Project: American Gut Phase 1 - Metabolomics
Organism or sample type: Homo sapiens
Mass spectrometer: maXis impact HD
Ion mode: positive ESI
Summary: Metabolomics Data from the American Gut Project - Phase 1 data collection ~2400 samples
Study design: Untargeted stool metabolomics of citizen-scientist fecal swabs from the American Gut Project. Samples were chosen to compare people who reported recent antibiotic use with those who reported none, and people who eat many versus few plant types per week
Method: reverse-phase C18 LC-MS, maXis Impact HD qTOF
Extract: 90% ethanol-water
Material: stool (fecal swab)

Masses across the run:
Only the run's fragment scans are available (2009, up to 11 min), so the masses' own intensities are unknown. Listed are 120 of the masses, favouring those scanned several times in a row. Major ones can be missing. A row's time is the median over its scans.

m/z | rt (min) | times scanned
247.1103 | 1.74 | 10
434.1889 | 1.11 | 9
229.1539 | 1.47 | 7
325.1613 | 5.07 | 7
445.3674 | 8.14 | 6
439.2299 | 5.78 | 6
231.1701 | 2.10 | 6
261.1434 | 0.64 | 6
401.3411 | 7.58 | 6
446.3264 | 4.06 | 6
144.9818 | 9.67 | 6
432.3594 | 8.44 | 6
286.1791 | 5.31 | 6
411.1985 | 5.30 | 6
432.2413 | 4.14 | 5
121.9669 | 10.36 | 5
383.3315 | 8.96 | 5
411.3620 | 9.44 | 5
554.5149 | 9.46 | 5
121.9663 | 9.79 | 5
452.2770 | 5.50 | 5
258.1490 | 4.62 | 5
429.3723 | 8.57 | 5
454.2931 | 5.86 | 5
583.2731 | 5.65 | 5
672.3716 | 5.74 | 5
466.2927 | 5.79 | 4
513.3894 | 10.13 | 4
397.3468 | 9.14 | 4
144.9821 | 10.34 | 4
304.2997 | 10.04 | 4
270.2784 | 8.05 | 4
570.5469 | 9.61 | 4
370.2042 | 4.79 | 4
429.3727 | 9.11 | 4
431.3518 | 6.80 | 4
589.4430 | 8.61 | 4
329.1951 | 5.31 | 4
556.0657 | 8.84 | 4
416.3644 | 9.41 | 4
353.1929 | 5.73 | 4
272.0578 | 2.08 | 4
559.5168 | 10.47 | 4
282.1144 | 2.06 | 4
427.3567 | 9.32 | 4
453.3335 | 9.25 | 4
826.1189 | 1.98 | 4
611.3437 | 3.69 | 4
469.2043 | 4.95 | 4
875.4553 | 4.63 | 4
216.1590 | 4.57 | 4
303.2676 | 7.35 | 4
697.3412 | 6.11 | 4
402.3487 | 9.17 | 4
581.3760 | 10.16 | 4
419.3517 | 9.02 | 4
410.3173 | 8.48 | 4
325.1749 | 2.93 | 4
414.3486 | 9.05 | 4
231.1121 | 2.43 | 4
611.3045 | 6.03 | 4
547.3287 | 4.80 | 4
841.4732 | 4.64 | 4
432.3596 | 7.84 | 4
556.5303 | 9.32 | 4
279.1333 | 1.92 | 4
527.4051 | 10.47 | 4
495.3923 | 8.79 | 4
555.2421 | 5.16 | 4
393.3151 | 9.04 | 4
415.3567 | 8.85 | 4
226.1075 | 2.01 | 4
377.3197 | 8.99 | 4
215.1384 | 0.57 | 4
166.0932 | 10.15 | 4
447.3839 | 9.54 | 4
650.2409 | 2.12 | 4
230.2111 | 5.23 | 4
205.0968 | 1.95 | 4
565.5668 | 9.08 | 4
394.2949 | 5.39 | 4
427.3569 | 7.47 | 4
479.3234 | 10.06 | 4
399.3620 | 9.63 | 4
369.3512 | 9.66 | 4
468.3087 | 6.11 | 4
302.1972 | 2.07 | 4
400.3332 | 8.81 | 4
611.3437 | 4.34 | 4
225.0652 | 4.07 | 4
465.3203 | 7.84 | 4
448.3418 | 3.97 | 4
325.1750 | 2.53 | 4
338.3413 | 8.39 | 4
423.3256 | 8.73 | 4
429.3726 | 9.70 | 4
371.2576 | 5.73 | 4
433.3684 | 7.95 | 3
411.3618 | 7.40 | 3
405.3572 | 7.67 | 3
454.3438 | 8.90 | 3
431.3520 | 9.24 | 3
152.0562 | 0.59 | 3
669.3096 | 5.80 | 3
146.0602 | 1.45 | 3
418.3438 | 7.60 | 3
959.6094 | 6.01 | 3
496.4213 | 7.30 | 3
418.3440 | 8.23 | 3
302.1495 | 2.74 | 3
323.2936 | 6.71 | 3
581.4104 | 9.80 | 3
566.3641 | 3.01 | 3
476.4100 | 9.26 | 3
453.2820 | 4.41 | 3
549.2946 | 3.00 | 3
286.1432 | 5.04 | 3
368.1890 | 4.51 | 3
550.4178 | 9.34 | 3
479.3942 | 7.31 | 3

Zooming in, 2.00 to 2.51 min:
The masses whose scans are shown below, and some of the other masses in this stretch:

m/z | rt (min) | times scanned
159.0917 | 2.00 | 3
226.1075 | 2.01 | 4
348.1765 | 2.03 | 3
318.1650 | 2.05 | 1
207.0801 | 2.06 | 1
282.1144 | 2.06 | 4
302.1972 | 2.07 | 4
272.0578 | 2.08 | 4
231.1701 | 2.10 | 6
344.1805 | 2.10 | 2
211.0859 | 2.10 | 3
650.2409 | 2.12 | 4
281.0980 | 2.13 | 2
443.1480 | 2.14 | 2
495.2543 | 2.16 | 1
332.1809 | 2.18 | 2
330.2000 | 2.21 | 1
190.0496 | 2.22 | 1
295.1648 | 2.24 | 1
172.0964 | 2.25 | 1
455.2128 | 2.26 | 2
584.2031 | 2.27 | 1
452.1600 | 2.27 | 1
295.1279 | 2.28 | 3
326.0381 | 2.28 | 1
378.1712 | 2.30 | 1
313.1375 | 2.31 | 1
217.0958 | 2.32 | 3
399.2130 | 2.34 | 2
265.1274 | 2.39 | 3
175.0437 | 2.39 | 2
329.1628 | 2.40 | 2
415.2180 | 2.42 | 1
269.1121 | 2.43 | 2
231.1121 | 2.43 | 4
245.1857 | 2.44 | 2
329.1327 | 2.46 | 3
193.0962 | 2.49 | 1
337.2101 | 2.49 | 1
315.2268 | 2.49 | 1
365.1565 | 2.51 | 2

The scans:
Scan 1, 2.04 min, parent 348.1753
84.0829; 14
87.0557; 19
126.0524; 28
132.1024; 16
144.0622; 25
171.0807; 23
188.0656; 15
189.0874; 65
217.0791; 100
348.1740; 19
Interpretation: Tentative composition C14H26N3O7+. This scan alone may not settle the call.

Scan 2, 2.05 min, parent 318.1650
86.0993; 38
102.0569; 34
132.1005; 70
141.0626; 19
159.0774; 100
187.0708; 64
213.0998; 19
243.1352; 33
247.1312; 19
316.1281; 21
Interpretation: Tentative composition C13H24N3O6+.

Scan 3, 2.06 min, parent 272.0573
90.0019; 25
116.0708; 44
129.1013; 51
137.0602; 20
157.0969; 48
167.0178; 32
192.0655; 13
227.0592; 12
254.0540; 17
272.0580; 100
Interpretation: By mass alone: 137.0602 C8H9O2+, 116.0708 C5H10NO2+. Formula: undetermined. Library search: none.

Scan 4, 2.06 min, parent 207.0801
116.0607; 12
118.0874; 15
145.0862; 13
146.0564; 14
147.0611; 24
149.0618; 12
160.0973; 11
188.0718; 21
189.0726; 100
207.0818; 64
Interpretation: By mass alone: 160.0973 C7H14NO3+, 145.0862 C7H13O3+. Formula: undetermined. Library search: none.

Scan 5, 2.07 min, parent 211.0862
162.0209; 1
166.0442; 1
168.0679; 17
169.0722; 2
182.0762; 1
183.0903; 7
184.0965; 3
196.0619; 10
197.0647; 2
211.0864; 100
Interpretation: Ion formula C13H11N2O+; adduct and structure open. This scan alone may not settle the call.

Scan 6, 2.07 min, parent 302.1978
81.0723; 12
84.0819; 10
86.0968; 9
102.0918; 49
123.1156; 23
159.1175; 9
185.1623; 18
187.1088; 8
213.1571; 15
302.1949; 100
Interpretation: By mass alone: 102.0918 C5H12NO+, 86.0968 C5H12N+. Formula: undetermined. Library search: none.

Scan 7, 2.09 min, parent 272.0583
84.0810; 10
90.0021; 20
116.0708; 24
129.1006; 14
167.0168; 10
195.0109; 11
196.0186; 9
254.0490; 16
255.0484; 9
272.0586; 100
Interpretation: Precursor loses H2O to 254.0490. By mass alone: 116.0708 C5H10NO2+, 84.0810 C5H10N+. Formula: undetermined. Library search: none.

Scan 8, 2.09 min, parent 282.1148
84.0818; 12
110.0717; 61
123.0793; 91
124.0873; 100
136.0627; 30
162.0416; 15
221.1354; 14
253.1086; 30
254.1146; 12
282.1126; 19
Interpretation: Formula: undetermined. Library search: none.

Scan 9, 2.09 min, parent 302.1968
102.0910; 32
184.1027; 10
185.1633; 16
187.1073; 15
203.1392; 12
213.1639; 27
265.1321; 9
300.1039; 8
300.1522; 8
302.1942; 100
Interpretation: Formula: undetermined. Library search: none.

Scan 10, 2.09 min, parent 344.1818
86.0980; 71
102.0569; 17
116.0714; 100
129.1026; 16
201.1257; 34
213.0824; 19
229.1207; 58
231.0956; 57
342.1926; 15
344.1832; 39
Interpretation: Tentative composition C15H26N3O6+. This scan alone may not settle the call.

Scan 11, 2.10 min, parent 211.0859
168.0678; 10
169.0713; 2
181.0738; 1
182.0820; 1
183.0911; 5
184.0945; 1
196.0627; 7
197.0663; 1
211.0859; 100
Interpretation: Pyocyanin, C13H10N2O, [M+H]+, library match (level 2). SMILES Cn1c2cccc(=O)c-2nc2ccccc21. Compound class: Diazanaphthalenes.
Assigned peaks: m/z 211.0859 C13H11N2O+ precursor; m/z 196.0627 C12H8N2O+•; m/z 183.0911 C12H11N2+ (CO lost); m/z 168.0678 C11H8N2+•

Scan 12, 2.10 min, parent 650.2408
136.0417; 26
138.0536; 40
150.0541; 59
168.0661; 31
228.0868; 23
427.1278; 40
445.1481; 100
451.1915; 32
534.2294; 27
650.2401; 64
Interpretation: By mass alone: 168.0661 C8H10NO3+. Formula: undetermined. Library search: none.

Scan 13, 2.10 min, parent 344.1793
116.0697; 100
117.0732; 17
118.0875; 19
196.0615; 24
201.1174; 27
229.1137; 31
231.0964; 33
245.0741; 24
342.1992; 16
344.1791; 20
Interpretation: Tentative composition C15H26N3O6+. This scan alone may not settle the call.

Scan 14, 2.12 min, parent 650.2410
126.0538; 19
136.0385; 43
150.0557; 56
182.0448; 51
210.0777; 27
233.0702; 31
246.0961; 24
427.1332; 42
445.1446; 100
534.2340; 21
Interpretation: Formula: undetermined. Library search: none.

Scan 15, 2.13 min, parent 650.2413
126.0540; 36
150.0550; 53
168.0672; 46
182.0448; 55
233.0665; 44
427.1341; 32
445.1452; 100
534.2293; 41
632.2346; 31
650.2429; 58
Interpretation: Tentative composition C26H40N3O16+. (p = 0.63).
Assigned peaks: m/z 650.2429 C26H40N3O16+ precursor; m/z 534.2293 C22H36N3O12+ (C4H4O4 lost); m/z 445.1452 C18H25N2O11+; m/z 427.1341 C18H23N2O10+; m/z 233.0665 C9H13O7+; m/z 182.0448 C8H8NO4+; m/z 150.0550 C8H8NO2+

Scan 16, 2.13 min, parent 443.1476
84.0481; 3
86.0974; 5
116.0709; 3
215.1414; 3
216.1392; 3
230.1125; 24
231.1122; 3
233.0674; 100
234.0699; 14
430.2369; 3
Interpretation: Comes out with scan 11, and together they fit one molecule, C13H10N2O, as [M+H]+ there and [2M+Na]+ here. The ion is then C26H20N4NaO2+.

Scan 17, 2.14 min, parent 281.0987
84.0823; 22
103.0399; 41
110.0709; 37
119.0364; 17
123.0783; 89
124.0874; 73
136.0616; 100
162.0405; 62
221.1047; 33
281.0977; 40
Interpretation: C10H13N6O4+; most likely C10H12N6O4 as [M+H]+. No structure assigned. This scan alone may not settle the call. (p = 0.87).
Assigned peaks: m/z 281.0977 C10H13N6O4+ precursor; m/z 162.0405 C6H4N5O+ (C4H9NO3 lost); m/z 136.0616 C5H6N5+ (C5H7NO4 lost); m/z 124.0874 C6H10N3+ (C4H3N3O4 lost); m/z 123.0783 C6H9N3+•; m/z 119.0364 C7H5NO+•; m/z 110.0709 C5H8N3+ (C5H5N3O4 lost); m/z 103.0399 C4H7O3+ (C6H6N6O lost)
Candidates for C10H12N6O4 [M+H]+, with the chance of each: 0.30 3-hydroxy-2-(7H-purin-6-ylcarbamoylamino)butanoic acid, CC(O)C(NC(=O)Nc1ncnc2nc[nH]c12)C(=O)O; 0.04 CC(O)C(NC(=O)Nc1ncnc2[nH]ncc12)C(=O)O; 0.03 Nc1ncnc2c1ncn2C1OC(NC=O)C(O)C1O; 0.63 something else

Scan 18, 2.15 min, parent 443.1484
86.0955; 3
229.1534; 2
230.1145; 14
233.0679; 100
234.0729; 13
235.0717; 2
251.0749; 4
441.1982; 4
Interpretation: Elutes with scan 11, and the two masses fit one molecule, C13H10N2O, as [M+H]+ there and [2M+Na]+ here. Tentatively Pyocyanin, C[n+]1c2ccccc2nc2c([O-])cccc21 (C13H10N2O, [2M+Na]+). Another ion of the same compound would help confirm this. (p = 0.70).
Assigned peaks: m/z 233.0679 C13H10N2NaO+

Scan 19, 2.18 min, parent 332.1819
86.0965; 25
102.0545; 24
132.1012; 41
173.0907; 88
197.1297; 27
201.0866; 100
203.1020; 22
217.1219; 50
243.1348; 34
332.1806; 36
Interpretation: By mass alone: 102.0545 C4H8NO2+, 86.0965 C5H12N+. Formula: undetermined. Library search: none.

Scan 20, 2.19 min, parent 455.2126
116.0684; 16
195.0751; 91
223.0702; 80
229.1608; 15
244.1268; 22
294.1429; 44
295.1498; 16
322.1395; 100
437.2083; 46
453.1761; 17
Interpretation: Formula: undetermined. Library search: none.

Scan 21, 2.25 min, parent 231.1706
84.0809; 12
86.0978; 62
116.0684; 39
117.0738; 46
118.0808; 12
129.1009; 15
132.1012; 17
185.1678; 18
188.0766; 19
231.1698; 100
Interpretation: Ion formula C11H23N2O3+; adduct and structure open. This scan alone may not settle the call.

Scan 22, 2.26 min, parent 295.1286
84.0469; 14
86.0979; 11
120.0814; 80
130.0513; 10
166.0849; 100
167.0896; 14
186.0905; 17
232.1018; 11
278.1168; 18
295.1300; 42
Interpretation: Ion formula C14H19N2O5+; adduct and structure open.

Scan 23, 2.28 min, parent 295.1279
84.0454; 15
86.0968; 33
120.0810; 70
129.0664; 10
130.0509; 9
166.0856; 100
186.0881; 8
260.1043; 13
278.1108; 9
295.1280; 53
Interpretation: Tentatively Glutamylphenylalanine, NC(CCC(=O)NC(Cc1ccccc1)C(=O)O)C(=O)O (C14H18N2O5, [M+H]+). (p = 0.58). Class: Carboxylic acids and derivatives.
Assigned peaks: m/z 295.1280 C14H19N2O5+ precursor; m/z 166.0856 C9H12NO2+ (C5H7NO3 lost); m/z 130.0509 C5H8NO3+ (C9H11NO2 lost); m/z 129.0664 C5H9N2O2+ (C9H10O3 lost); m/z 120.0810 C8H10N+ (C6H9NO5 lost); m/z 86.0968 C5H12N+; m/z 84.0454 C4H6NO+
Candidates for C14H18N2O5 [M+H]+, with the chance of each: 0.58 Glutamylphenylalanine, NC(CCC(=O)NC(Cc1ccccc1)C(=O)O)C(=O)O; 0.42 something else

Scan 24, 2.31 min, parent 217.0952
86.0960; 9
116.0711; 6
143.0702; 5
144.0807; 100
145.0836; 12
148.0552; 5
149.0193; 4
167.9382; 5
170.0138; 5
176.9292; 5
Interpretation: By mass alone: 144.0807 C10H10N+, 143.0702 C7H11O3+, 116.0711 C5H10NO2+, 86.0960 C5H12N+. Formula: undetermined. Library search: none.

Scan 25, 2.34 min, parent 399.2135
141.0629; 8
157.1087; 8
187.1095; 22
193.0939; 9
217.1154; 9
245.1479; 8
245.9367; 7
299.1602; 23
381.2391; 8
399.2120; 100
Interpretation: By mass alone: 157.1087 C6H13N4O+. Formula: undetermined. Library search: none.

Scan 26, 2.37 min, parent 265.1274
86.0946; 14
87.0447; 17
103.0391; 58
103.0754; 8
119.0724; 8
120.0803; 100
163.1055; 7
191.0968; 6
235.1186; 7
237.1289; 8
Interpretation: By mass alone: 120.0803 C8H10N+, 103.0754 C5H11O2+, 103.0391 C4H7O3+, 87.0447 C4H7O2+. Formula: undetermined. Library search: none.

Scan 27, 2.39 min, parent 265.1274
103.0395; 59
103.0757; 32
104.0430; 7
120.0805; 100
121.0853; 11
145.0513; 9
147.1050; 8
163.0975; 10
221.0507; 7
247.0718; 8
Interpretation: Precursor loses C6H10O5 to 103.0757. By mass alone: 120.0805 C8H10N+, 103.0757 C5H11O2+, 103.0395 C4H7O3+. Formula: undetermined. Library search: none.

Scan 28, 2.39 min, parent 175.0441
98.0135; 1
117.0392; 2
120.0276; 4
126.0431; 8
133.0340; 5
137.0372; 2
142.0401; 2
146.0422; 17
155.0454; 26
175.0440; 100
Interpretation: Precursor loses C2H2O to 133.0340. Formula: undetermined. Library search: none.

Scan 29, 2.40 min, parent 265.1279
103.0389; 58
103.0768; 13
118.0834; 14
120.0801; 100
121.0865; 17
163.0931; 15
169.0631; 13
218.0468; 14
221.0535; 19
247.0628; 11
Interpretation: Precursor loses C6H10O5 to 103.0768. By mass alone: 121.0865 C5H13O3+, 103.0389 C4H7O3+. Formula: undetermined. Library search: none.

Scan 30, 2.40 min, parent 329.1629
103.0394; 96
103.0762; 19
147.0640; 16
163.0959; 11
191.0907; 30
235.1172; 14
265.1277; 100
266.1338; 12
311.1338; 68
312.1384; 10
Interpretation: By mass alone: 103.0394 C4H7O3+. Formula: undetermined. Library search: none.

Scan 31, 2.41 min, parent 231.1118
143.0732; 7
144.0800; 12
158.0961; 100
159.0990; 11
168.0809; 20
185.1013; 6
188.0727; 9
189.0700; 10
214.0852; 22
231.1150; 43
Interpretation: Likely Tetrahydroharman-3-carboxylic acid, CC1NC(C(=O)O)Cc2c1[nH]c1ccccc21 (C13H14N2O2, [M+H]+). (p = 0.78). Class: Harmala alkaloids. This scan alone may not settle the call.
Assigned peaks: m/z 231.1150 C13H15N2O2+ precursor; m/z 168.0809 C12H10N+ (CH5NO2 lost); m/z 158.0961 C11H12N+ (C2H3NO2 lost); m/z 144.0800 C10H10N+ (C3H5NO2 lost)
Candidates for C13H14N2O2 [M+H]+, with the chance of each: 0.78 Tetrahydroharman-3-carboxylic acid, CC1NC(C(=O)O)Cc2c1[nH]c1ccccc21; 0.22 something else

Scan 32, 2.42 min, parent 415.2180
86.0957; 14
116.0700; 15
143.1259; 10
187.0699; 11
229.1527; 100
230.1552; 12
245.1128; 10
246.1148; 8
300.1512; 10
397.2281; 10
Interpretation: Tentative composition C18H31N4O7+. The call may need more than this one scan.

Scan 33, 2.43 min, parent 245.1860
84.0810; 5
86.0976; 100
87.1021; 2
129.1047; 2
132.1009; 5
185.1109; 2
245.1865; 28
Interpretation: Ion formula C12H25N2O3+; adduct and structure open. This scan alone may not settle the call.

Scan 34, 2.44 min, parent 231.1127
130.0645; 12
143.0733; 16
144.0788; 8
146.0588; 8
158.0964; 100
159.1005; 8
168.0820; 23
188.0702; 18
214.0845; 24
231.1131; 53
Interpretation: Likely Tetrahydroharman-3-carboxylic acid, CC1NC(C(=O)O)Cc2c1[nH]c1ccccc21 (C13H14N2O2, [M+H]+). (p = 0.79). Class: Harmala alkaloids. This scan alone may not settle the call.
Assigned peaks: m/z 231.1131 C13H15N2O2+ precursor; m/z 188.0702 C11H10NO2+ (C2H5N lost); m/z 158.0964 C11H12N+ (C2H3NO2 lost); m/z 143.0733 C10H9N+•; m/z 130.0645 C9H8N+ indolylmethyl (quinolinium)
Candidates for C13H14N2O2 [M+H]+, with the chance of each: 0.79 Tetrahydroharman-3-carboxylic acid, CC1NC(C(=O)O)Cc2c1[nH]c1ccccc21; 0.21 something else

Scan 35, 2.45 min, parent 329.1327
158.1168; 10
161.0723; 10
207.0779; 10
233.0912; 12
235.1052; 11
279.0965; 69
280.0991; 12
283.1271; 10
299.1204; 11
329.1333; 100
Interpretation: Precursor loses CH2O2 to 283.1271. Formula: undetermined. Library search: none.

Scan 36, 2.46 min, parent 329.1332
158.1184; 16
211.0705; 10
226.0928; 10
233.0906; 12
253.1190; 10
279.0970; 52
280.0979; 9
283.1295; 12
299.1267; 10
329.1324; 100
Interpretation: Precursor loses CH2O2 to 283.1295. Formula: undetermined. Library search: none.

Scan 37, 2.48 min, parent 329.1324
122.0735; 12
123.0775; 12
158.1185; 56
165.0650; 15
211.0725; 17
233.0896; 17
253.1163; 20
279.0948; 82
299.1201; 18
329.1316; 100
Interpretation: Formula: undetermined. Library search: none.

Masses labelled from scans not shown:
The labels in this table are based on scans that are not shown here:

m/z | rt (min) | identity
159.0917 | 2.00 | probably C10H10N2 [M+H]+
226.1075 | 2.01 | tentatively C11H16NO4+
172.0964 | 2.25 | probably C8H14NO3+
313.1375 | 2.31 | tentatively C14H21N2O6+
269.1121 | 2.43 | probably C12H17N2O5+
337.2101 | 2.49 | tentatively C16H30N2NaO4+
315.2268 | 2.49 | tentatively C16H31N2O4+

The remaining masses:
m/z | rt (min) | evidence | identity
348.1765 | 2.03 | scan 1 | tentatively C14H26N3O7+
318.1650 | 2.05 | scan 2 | tentatively C13H24N3O6+
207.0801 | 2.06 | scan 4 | not assigned
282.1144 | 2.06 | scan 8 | not assigned
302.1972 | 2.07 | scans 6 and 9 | not assigned
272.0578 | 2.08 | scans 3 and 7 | not assigned
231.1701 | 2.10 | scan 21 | probably C11H23N2O3+
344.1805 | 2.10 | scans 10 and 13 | tentatively C15H26N3O6+
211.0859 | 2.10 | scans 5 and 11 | putatively Pyocyanin, C13H10N2O [M+H]+
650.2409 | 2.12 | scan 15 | tentatively C26H40N3O16+
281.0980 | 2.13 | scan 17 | probably C10H12N6O4 [M+H]+
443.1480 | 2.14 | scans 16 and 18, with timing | probably [2M+Na]+ of the molecule that gives 211.0859 (putatively Pyocyanin)
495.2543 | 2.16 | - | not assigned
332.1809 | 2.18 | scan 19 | not assigned
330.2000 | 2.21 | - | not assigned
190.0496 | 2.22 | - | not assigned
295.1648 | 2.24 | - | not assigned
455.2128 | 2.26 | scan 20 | not assigned
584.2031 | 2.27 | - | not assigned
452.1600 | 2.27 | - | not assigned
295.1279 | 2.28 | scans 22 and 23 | tentatively Glutamylphenylalanine, C14H18N2O5 [M+H]+
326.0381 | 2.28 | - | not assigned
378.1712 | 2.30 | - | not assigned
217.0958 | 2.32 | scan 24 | not assigned
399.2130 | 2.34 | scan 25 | not assigned
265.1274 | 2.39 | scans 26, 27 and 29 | not assigned
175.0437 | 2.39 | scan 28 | not assigned
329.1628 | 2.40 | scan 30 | not assigned
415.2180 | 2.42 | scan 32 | tentatively C18H31N4O7+
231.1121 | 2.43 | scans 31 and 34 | likely Tetrahydroharman-3-carboxylic acid, C13H14N2O2 [M+H]+
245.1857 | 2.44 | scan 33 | probably C12H25N2O3+
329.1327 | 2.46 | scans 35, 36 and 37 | not assigned
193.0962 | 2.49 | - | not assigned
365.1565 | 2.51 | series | likely an ethoxylated polymer, in a series 44.026 Da apart in neutral mass

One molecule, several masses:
- At 2.10 min, 2 masses probably come from one molecule, putatively Pyocyanin (C13H10N2O): 211.0859 [M+H]+ and 443.1480 [2M+Na]+.